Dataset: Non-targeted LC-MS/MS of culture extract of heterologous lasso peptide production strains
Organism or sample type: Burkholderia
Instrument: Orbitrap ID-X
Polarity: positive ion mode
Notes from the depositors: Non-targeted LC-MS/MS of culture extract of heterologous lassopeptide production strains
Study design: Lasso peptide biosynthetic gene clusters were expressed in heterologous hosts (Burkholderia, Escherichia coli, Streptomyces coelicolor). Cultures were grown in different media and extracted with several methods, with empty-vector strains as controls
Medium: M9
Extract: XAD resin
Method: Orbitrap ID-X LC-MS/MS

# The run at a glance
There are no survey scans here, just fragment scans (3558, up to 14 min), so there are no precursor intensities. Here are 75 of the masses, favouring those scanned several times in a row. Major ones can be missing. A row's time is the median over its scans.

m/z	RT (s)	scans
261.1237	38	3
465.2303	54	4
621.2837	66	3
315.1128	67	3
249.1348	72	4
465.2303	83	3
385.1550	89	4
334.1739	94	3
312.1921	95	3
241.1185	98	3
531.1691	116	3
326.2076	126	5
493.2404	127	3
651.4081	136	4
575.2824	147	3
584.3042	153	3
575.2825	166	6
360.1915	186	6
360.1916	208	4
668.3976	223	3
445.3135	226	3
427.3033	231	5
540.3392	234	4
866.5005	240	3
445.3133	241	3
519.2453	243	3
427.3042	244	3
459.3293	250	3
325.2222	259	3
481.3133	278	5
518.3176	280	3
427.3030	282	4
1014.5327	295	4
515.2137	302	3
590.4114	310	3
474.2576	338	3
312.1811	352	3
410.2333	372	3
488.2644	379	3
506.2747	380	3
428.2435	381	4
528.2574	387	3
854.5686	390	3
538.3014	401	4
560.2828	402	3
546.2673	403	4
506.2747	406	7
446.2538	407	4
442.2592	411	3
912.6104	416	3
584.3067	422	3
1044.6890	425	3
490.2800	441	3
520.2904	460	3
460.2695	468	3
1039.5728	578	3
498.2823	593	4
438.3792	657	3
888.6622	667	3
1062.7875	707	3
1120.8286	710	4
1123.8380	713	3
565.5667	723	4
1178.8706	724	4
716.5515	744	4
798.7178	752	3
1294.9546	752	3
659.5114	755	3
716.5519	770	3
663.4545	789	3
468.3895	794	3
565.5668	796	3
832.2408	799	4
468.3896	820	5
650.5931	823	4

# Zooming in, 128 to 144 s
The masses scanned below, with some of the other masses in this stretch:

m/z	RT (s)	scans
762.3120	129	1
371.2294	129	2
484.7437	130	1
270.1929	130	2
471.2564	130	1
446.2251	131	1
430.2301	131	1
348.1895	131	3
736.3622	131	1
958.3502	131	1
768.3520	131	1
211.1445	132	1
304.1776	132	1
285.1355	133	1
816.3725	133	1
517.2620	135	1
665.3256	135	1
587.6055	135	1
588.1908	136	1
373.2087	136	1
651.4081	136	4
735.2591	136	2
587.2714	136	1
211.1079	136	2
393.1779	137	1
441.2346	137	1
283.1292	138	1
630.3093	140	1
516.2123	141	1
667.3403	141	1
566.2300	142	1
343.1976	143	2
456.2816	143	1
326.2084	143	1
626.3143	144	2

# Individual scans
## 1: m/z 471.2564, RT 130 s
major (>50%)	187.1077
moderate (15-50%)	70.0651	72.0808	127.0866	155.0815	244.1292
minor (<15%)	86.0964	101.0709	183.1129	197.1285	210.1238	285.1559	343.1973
C20H35N6O7+; most likely C20H34N6O7 as [M+H]+. No structure assigned. Likely class: Polypeptides.
Assigned peaks: 343.1973 = C15H27N4O5+ (C5H8N2O2 lost); 285.1559 = C12H21N4O4+ (C8H14N2O3 lost); 244.1292 = C10H18N3O4+; 187.1077 = C8H15N2O3+; 155.0815 = C7H11N2O2+; 127.0866 = C6H11N2O+; 86.0964 = C5H12N+; 72.0808 = C4H10N+; 70.0651 = C4H8N+

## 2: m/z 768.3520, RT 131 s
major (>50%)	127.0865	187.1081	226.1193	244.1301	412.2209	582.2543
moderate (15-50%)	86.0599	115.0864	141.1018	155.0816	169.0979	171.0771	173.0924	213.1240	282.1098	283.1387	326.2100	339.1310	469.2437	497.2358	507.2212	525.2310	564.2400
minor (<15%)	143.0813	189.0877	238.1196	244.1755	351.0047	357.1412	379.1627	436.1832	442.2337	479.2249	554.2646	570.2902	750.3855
By mass alone: 173.0924 C7H13N2O3+, 155.0816 C7H11N2O2+, 143.0813 C6H11N2O2+, 141.1018 C7H13N2O+, 127.0865 C6H11N2O+, 115.0864 C5H11N2O+, 86.0599 C4H8NO+. No formula scored well. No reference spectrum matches.

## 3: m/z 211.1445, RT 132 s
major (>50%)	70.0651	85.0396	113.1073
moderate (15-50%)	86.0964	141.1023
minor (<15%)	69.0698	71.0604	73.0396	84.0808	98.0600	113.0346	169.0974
Ion formula C11H19N2O2+; adduct and structure open.
Assigned peaks: 169.0974 = C8H13N2O2+ (C3H6 lost); 141.1023 = C7H13N2O+ (C4H6O lost); 113.1073 = C6H13N2+ (C5H6O2 lost); 113.0346 = C4H5N2O2+ (C7H14 lost); 98.0600 = C5H8NO+ (C6H11NO lost); 86.0964 = C5H12N+ (C6H7NO2 lost); 85.0396 = C3H5N2O+ (C8H14O lost); 84.0808 = C5H10N+ (C6H9NO2 lost); 70.0651 = C4H8N+ (C7H11NO2 lost); 69.0698 = C5H9+ (C6H10N2O2 lost)

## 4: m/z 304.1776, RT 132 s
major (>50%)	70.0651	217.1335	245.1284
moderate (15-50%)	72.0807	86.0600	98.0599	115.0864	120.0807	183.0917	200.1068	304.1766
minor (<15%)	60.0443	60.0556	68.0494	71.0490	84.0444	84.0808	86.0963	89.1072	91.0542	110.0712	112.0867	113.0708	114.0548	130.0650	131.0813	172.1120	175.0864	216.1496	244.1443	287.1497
[M+H]+ of C15H21N5O2; a weak lead is N=C(N)NCCCC1NC(=O)C(Cc2ccccc2)NC1=O or something close to it.
Assigned peaks: 304.1766 = C15H22N5O2+ precursor; 287.1497 = C15H19N4O2+ (NH3 lost); 245.1284 = C14H17N2O2+ (CH5N3 lost); 244.1443 = C14H18N3O+ (CH4N2O lost); 217.1335 = C13H17N2O+ (C2H5N3O lost); 216.1496 = C13H18N3+ (C2H4N2O2 lost); 200.1068 = C13H14NO+ (C2H8N4O lost); 183.0917 = C12H11N2+ (C3H11N3O2 lost); 175.0864 = C10H11N2O+ (C5H11N3O lost); 172.1120 = C12H14N+ (C3H8N4O2 lost); 131.0813 = C5H11N2O2+ (C10H11N3 lost); 130.0650 = C9H8N+ (C6H14N4O2 lost); 120.0807 = C8H10N+ (C7H12N4O2 lost); 115.0864 = C5H11N2O+ (C10H11N3O lost); 113.0708 = C5H9N2O+ (C10H13N3O lost); 112.0867 = C5H10N3+ (C10H12N2O2 lost); 110.0712 = C5H8N3+ (C10H14N2O2 lost); 98.0599 = C5H8NO+; 91.0542 = C7H7+; 89.1072 = C4H13N2+; 86.0963 = C5H12N+; 86.0600 = C4H8NO+; 72.0807 = C4H10N+; 71.0490 = C4H7O+; 70.0651 = C4H8N+; 68.0494 = C4H6N+

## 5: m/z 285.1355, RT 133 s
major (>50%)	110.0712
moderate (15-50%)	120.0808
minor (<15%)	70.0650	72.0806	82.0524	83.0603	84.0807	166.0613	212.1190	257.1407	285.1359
[M+H]+ of C15H16N4O2; a weak lead is CYCLO(-HIS-PHE), O=C1NC(Cc2cnc[nH]2)C(=O)NC1Cc1ccccc1 or something close to it.
Assigned peaks: 285.1359 = C15H17N4O2+ precursor; 212.1190 = C13H14N3+ (C2H3NO2 lost); 166.0613 = C7H8N3O2+ (C8H9N lost); 120.0808 = C8H10N+ (C7H7N3O2 lost); 110.0712 = C5H8N3+ (C10H9NO2 lost); 84.0807 = C5H10N+; 83.0603 = C4H7N2+; 70.0650 = C4H8N+

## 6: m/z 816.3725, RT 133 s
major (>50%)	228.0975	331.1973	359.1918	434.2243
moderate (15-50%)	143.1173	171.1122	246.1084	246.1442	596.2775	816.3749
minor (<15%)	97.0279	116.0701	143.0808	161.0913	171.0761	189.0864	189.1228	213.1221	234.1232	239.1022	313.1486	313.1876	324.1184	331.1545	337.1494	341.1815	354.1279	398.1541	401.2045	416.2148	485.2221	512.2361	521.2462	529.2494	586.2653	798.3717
By mass alone: 171.1122 C8H15N2O2+, 171.0761 C7H11N2O3+, 143.1173 C7H15N2O+, 97.0279 C5H5O2+. No formula scored well. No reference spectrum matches.

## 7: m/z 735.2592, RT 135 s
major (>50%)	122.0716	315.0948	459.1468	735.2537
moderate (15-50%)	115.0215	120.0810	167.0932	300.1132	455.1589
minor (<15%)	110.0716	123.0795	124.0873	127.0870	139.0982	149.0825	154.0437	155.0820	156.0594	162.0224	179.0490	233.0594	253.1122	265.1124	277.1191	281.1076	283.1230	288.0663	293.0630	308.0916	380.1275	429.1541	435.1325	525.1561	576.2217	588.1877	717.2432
By mass alone: 149.0825 C7H9N4+, 127.0870 C6H11N2O+, 124.0873 C6H10N3+, 122.0716 C6H8N3+, 120.0810 C8H10N+, 110.0716 C5H8N3+. No formula scored well. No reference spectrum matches.

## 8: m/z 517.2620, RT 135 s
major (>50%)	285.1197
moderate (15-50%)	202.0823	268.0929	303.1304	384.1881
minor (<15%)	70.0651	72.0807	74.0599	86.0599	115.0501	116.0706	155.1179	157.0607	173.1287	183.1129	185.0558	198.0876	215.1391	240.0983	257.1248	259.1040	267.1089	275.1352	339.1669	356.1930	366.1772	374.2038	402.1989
C21H37N6O9+; most likely C21H36N6O9 as [M+H]+. No structure assigned.
Assigned peaks: 402.1989 = C16H28N5O7+ (C5H9NO2 lost); 384.1881 = C16H26N5O6+ (C5H11NO3 lost); 366.1772 = C16H24N5O5+ (C5H13NO4 lost); 356.1930 = C15H26N5O5+ (C6H11NO4 lost); 339.1669 = C15H23N4O5+ (C6H14N2O4 lost); 303.1304 = C11H19N4O6+; 285.1197 = C11H17N4O5+; 268.0929 = C11H14N3O5+; 267.1089 = C11H15N4O4+; 259.1040 = C9H15N4O5+; 257.1248 = C10H17N4O4+; 215.1391 = C10H19N2O3+; 202.0823 = C7H12N3O4+; 198.0876 = C8H12N3O3+; 185.0558 = C7H9N2O4+; 173.1287 = C8H17N2O2+; 155.1179 = C8H15N2O+; 116.0706 = C5H10NO2+; 115.0501 = C4H7N2O2+; 74.0599 = C3H8NO+; 72.0807 = C4H10N+; 70.0651 = C4H8N+

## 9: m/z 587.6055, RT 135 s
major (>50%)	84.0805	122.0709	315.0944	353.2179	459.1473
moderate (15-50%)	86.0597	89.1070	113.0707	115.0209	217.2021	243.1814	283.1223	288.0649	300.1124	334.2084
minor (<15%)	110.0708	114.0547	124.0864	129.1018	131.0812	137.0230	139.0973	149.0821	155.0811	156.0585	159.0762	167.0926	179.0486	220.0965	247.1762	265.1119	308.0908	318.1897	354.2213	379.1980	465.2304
By mass alone: 167.0926 C7H11N4O+, 159.0762 C6H11N2O3+, 155.0811 C7H11N2O2+, 149.0821 C7H9N4+, 139.0973 C6H11N4+, 131.0812 C5H11N2O2+, 129.1018 C6H13N2O+, 124.0864 C6H10N3+, 122.0709 C6H8N3+, 114.0547 C5H8NO2+, 113.0707 C5H9N2O+, 110.0708 C5H8N3+, 89.1070 C4H13N2+, 86.0597 C4H8NO+, 84.0805 C5H10N+. No formula scored well. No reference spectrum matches.

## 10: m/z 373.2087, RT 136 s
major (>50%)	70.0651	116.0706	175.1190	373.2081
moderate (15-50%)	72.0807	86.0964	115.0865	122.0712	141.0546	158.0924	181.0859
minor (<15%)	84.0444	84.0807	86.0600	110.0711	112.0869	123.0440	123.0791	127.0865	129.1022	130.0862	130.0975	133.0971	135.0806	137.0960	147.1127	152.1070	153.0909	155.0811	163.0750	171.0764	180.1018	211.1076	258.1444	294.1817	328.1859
C16H29N4O6+; most likely C16H28N4O6 as [M+H]+. No structure assigned. Likely class: Carboxylic acids and derivatives.
Assigned peaks: 373.2081 = C16H29N4O6+ precursor; 328.1859 = C15H26N3O5+ (CH3NO lost); 258.1444 = C11H20N3O4+ (C5H9NO2 lost); 211.1076 = C10H15N2O3+ (C6H14N2O3 lost); 181.0859 = C10H13O3+ (C6H16N4O3 lost); 180.1018 = C10H14NO2+ (C6H15N3O4 lost); 175.1190 = C6H15N4O2+ (C10H14O4 lost); 171.0764 = C7H11N2O3+; 163.0750 = C10H11O2+; 158.0924 = C6H12N3O2+; 155.0811 = C7H11N2O2+; 153.0909 = C9H13O2+; 147.1127 = C6H15N2O2+; 141.0546 = C7H9O3+; 137.0960 = C9H13O+; 135.0806 = C9H11O+; 130.0975 = C5H12N3O+; 130.0862 = C6H12NO2+; 129.1022 = C6H13N2O+; 127.0865 = C6H11N2O+; 123.0440 = C7H7O2+; 122.0712 = C6H8N3+; 116.0706 = C5H10NO2+; 115.0865 = C5H11N2O+; 112.0869 = C5H10N3+; 110.0711 = C5H8N3+; 86.0964 = C5H12N+; 86.0600 = C4H8NO+; 84.0807 = C5H10N+; 84.0444 = C4H6NO+; 72.0807 = C4H10N+; 70.0651 = C4H8N+

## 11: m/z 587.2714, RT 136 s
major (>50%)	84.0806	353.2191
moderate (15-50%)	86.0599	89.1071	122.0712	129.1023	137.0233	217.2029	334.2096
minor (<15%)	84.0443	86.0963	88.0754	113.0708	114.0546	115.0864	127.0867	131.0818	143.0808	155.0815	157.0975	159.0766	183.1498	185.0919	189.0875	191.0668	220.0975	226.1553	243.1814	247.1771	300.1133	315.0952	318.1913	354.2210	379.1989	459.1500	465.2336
By mass alone: 159.0766 C6H11N2O3+, 157.0975 C7H13N2O2+, 155.0815 C7H11N2O2+, 131.0818 C5H11N2O2+, 129.1023 C6H13N2O+, 127.0867 C6H11N2O+, 122.0712 C6H8N3+, 115.0864 C5H11N2O+, 114.0546 C5H8NO2+, 113.0708 C5H9N2O+, 89.1071 C4H13N2+, 88.0754 C4H10NO+, 86.0963 C5H12N+, 86.0599 C4H8NO+, 84.0806 C5H10N+, 84.0443 C4H6NO+. Ranked ion formulas (unconfirmed): C29H39N4O9+, score 0.11. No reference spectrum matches.

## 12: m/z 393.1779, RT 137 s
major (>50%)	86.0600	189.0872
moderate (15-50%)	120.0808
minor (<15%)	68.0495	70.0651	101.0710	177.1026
C18H25N4O6+; most likely C18H24N4O6 as [M+H]+. No structure assigned.
Possible structures for C18H24N4O6 [M+H]+ (probability): NC(Cc1ccccc1)C(=O)NCC(=O)N1CC(O)CC1C(=O)NCC(=O)O (in silico), p=19%; NCC(=O)NC(Cc1ccccc1)C(=O)N1CC(O)CC1C(=O)NCC(=O)O (in silico), p=3%; something else, p=78%
Assigned peaks: 189.0872 = C7H13N2O4+; 177.1026 = C10H13N2O+; 120.0808 = C8H10N+; 86.0600 = C4H8NO+; 68.0495 = C4H6N+

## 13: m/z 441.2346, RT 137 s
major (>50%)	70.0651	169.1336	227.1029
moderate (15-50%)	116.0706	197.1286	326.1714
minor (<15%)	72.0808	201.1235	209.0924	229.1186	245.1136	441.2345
C20H33N4O7+; most likely C20H32N4O7 as [M+H]+. No structure assigned.
Possible structures for C20H32N4O7 [M+H]+ (probability): CC(C)C(NC(=O)C1CCCN1)C(=O)NC(CCC(=O)O)C(=O)N1CCCC1C(=O)O (in silico), p=22%; something else, p=78%
Assigned peaks: 441.2345 = C20H33N4O7+ precursor; 326.1714 = C15H24N3O5+ (C5H9NO2 lost); 229.1186 = C10H17N2O4+; 227.1029 = C10H15N2O4+; 209.0924 = C10H13N2O3+; 201.1235 = C9H17N2O3+; 197.1286 = C10H17N2O2+; 169.1336 = C9H17N2O+; 116.0706 = C5H10NO2+; 72.0808 = C4H10N+; 70.0651 = C4H8N+

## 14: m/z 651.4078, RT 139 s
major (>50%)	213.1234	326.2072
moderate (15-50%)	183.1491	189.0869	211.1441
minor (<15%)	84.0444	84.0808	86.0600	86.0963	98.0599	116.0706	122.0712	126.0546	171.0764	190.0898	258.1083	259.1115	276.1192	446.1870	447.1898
Ion formula C32H55N6O8+; adduct and structure open. Likely class: Polypeptides.
Assigned peaks: 326.2072 = C16H28N3O4+; 259.1115 = C19H15O+; 258.1083 = C10H16N3O5+; 213.1234 = C10H17N2O3+; 211.1441 = C11H19N2O2+; 189.0869 = C7H13N2O4+; 183.1491 = C10H19N2O+; 171.0764 = C7H11N2O3+; 126.0546 = C6H8NO2+; 116.0706 = C5H10NO2+; 98.0599 = C5H8NO+; 86.0963 = C5H12N+; 86.0600 = C4H8NO+

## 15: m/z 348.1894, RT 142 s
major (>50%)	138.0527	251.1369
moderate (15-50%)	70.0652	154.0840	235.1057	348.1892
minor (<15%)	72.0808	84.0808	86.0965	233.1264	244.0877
C16H27N3NaO4+; most likely C16H27N3O4 as [M+Na]+. No structure assigned.
Possible structures for C16H27N3O4 [M+Na]+ (probability): Ile-Pro-Pro, CCC(C)C(N)C(=O)N1CCCC1C(=O)N1CCCC1C(=O)O, p=38%; Leu-Pro-Pro, CC(C)CC(N)C(=O)N1CCCC1C(=O)N1CCCC1C(=O)O, p=35%; something else, p=27%
Assigned peaks: 348.1892 = C16H27N3NaO4+ precursor; 251.1369 = C11H20N2NaO3+ (C5H7NO lost); 235.1057 = C10H16N2NaO3+ (C6H11NO lost); 233.1264 = C11H18N2NaO2+ (C5H9NO2 lost); 154.0840 = C6H13NNaO2+ (C10H14N2O2 lost); 138.0527 = C5H9NNaO2+; 86.0965 = C5H12N+; 84.0808 = C5H10N+; 72.0808 = C4H10N+; 70.0652 = C4H8N+

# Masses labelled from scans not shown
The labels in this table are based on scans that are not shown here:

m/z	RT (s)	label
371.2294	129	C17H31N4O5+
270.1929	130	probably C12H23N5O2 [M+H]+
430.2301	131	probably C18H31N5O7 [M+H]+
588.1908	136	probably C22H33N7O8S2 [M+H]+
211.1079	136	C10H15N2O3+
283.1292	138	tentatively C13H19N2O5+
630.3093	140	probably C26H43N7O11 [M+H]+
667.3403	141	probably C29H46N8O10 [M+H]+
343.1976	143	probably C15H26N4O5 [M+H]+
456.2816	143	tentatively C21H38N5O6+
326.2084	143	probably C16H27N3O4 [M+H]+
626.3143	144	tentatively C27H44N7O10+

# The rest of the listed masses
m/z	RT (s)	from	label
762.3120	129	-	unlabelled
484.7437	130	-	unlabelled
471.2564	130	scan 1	probably C20H34N6O7 [M+H]+
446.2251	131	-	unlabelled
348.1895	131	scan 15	probably C16H27N3O4 [M+Na]+
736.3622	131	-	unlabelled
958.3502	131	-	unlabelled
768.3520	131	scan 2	unlabelled
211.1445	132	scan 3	C11H19N2O2+
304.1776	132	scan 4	tentatively N=C(N)NCCCC1NC(=O)C(Cc2ccccc2)NC1=O or an isomer, C15H21N5O2 [M+H]+
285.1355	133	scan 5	tentatively CYCLO(-HIS-PHE) or an isomer, C15H16N4O2 [M+H]+
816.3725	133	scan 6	unlabelled
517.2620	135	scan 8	probably C21H36N6O9 [M+H]+
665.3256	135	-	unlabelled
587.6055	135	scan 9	unlabelled
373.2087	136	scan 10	probably C16H28N4O6 [M+H]+
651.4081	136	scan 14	C32H55N6O8+
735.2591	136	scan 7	unlabelled
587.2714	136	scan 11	unlabelled
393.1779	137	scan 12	probably C18H24N4O6 [M+H]+
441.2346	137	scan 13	probably C20H32N4O7 [M+H]+
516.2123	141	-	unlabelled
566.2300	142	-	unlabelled